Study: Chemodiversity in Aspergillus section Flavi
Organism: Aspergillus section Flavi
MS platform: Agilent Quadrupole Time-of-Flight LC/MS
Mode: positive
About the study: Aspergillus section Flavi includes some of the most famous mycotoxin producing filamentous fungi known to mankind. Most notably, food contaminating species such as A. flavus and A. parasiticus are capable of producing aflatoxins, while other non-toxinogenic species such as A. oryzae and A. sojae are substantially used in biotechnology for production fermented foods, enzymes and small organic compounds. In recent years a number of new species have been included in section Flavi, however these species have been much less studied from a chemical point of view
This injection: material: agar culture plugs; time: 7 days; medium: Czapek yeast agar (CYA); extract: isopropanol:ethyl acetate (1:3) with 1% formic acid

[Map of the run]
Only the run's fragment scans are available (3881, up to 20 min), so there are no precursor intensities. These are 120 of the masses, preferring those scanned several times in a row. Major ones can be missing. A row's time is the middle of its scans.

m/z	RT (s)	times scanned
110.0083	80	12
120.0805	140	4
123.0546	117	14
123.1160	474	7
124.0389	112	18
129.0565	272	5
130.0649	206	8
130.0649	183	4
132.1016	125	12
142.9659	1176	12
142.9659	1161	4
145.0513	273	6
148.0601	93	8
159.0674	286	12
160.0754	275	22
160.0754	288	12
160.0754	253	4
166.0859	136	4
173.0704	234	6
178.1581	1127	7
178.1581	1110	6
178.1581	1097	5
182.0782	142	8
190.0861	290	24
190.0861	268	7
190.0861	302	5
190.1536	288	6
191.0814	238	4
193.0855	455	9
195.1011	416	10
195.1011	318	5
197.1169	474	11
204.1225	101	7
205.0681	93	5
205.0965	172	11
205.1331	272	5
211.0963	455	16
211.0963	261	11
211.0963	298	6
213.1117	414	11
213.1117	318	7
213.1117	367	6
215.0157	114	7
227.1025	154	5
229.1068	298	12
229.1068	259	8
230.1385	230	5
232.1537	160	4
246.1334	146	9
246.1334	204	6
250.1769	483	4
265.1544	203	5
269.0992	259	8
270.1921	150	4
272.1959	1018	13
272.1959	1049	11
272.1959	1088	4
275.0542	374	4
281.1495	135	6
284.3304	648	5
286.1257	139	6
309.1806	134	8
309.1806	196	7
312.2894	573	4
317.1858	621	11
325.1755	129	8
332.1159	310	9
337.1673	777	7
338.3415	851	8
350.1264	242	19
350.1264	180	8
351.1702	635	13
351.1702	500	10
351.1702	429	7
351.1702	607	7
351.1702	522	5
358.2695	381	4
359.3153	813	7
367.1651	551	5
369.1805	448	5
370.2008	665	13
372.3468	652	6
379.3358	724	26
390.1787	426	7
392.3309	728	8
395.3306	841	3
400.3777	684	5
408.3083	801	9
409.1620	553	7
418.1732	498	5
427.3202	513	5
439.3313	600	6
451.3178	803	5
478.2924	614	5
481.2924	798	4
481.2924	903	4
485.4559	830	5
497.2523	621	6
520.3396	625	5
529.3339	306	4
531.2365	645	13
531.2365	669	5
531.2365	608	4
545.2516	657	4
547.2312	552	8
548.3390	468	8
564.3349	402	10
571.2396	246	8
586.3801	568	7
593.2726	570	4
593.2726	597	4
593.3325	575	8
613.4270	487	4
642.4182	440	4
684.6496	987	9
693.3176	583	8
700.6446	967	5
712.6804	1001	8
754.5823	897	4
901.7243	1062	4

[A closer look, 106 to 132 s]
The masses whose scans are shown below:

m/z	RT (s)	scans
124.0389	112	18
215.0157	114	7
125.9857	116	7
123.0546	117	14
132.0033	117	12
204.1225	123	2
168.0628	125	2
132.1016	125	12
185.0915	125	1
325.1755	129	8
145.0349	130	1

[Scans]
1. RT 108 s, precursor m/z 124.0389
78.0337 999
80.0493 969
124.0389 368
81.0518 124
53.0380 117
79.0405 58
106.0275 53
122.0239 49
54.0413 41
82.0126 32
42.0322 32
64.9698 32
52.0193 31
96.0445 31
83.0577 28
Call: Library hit: nicotinic acid; C6H5NO2; [M+H]+; O=C(O)c1cccnc1. Isomers are not excluded.
Peaks: 124.0389 = C6H6NO2+ precursor; 106.0275 = C6H4NO+ loss of H2O; 80.0493 = C5H6N+ loss of CO2; 78.0337 = C5H4N+ loss of CH2O2; 53.0380 = C4H5+ loss of C2HNO2

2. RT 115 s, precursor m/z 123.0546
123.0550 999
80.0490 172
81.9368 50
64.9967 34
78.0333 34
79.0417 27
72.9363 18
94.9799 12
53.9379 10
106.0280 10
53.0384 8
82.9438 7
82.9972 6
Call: C6H7N2O+; most likely C6H6N2O as [M+H]+. No structure assigned.
Chance of each structure for C6H6N2O [M+H]+: Nicotinamide, NC(=O)c1cccnc1, p=10%; Isonicotinamide, NC(=O)c1ccncc1, p=9%; not listed, p=81%
Peaks: 123.0550 = C6H7N2O+ precursor; 106.0280 = C6H4NO+ loss of NH3; 80.0490 = C5H6N+ loss of HNCO; 79.0417 = C5H5N+•; 78.0333 = C5H4N+ loss of CH3NO; 53.0384 = C4H5+ loss of C2H2N2O

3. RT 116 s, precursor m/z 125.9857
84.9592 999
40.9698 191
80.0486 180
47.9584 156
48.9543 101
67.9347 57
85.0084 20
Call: Likely inorganic or metal-containing ion.

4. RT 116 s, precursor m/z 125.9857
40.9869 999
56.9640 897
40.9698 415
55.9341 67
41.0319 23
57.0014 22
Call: Likely inorganic or metal-containing ion. A better scan would help confirm this.

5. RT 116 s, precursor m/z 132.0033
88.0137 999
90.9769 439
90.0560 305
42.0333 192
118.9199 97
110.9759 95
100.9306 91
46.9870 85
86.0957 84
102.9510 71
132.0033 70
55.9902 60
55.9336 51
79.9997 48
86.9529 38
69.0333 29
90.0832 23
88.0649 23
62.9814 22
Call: Reads as salt cluster ion (C3H4NO2Na2+). A better scan would help confirm this.

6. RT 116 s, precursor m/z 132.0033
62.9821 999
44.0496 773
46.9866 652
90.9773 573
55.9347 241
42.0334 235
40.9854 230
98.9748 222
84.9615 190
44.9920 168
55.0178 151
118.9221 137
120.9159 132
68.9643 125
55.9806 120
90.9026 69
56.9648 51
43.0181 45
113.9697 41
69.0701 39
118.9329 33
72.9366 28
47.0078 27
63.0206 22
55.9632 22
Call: Reads as salt cluster ion (C3H4NO2Na2+). A better scan would help confirm this.

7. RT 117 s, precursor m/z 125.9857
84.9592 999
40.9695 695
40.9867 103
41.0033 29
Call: Likely inorganic or metal-containing ion. A better scan would help confirm this.

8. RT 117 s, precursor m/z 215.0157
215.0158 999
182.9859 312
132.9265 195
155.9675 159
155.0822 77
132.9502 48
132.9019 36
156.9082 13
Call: Best ion formula, uncertain: C6H8NaO7+. A better scan would help confirm this.

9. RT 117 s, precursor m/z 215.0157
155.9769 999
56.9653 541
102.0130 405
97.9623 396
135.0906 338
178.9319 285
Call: Best ion formula, uncertain: C6H8NaO7+. A better scan would help confirm this. Much of the strong signal is not assigned to this ion.

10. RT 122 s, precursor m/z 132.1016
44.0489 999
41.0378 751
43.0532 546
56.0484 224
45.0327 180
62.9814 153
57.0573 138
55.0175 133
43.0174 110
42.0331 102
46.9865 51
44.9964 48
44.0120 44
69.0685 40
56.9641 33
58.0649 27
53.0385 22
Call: C6H14NO2+; most likely C6H13NO2 as [M+H]+. No structure assigned.
Chance of each structure for C6H13NO2 [M+H]+: Leucine, CC(C)CC(N)C(=O)O, p=40%; Isoleucine, CCC(C)C(N)C(=O)O, p=20%; not listed, p=40%
Peaks: 56.0484 = C3H6N+ loss of C3H8O2; 55.0175 = C3H3O+; 45.0327 = C2H5O+ loss of C4H9NO; 44.9964 = CHO2+ loss of C5H13N; 44.0489 = C2H6N+ loss of C4H8O2; 44.0120 = CH2NO+ loss of C5H12O; 43.0532 = C3H7+ loss of C3H7NO2; 43.0174 = C2H3O+ loss of C4H11NO; 42.0331 = C2H4N+ loss of C4H10O2; 41.0378 = C3H5+ loss of C3H9NO2

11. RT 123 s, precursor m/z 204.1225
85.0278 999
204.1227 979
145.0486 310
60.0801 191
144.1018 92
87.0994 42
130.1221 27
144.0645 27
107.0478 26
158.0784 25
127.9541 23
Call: Ion formula C9H18NO4+; adduct and structure open.
Peaks: 204.1227 = C9H18NO4+ precursor; 145.0486 = C6H9O4+ loss of C3H9N; 144.1018 = C7H14NO2+ loss of C2H4O2; 85.0278 = C4H5O2+; 60.0801 = C3H10N+

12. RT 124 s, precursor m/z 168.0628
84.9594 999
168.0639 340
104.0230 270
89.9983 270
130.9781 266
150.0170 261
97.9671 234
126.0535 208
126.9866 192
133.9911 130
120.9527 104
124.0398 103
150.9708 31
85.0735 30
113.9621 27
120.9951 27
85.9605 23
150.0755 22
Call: Ion formula C6H11NNaO3+; adduct and structure open. This ion alone may not settle the call. Much of the strong signal is not assigned to this ion.

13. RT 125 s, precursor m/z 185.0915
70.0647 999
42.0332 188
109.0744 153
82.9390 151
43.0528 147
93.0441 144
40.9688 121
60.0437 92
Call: C8H13N2O3+; most likely C8H12N2O3 as [M+H]+. No structure assigned.
Peaks: 93.0441 = C5H5N2+ loss of C3H8O3; 70.0647 = C4H8N+; 60.0437 = C2H6NO+; 42.0332 = C2H4N+

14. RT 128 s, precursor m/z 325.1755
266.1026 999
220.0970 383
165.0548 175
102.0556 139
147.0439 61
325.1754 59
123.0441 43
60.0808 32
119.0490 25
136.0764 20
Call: C16H25N2O5+; most likely C16H25N2O5 as [M]+. No structure assigned.
Chance of each structure for C16H25N2O5 [M]+: C[N+](C)(C)CC(O)CC(=O)NC(Cc1ccc(O)cc1)C(=O)O (in silico), p=22%; not listed, p=78%
Peaks: 325.1754 = C16H25N2O5+ precursor; 266.1026 = C13H16NO5+ loss of C3H9N; 220.0970 = C12H14NO3+; 165.0548 = C9H9O3+; 147.0439 = C9H7O2+; 123.0441 = C7H7O2+; 102.0556 = C4H8NO2+

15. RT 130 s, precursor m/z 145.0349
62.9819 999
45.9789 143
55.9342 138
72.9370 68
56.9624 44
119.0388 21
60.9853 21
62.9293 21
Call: Likely inorganic or metal-containing ion.

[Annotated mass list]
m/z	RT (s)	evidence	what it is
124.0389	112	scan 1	putatively nicotinic acid, C6H5NO2 [M+H]+
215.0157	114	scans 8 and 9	tentatively C6H8NaO7+
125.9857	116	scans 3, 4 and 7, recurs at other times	probably an inorganic or metal-containing ion (perhaps background, or a peak's tail)
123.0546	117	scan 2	probably C6H6N2O [M+H]+
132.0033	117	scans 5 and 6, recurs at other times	probably a salt cluster ion (perhaps background, or a peak's tail)
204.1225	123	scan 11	C9H18NO4+
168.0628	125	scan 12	probably C6H11NNaO3+ (the spectrum may be mixed)
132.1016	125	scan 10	probably C6H13NO2 [M+H]+
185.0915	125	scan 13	probably C8H12N2O3 [M+H]+
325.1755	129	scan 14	probably C16H25N2O5 [M]+
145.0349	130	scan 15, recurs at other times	probably an inorganic or metal-containing ion (perhaps background, or a peak's tail)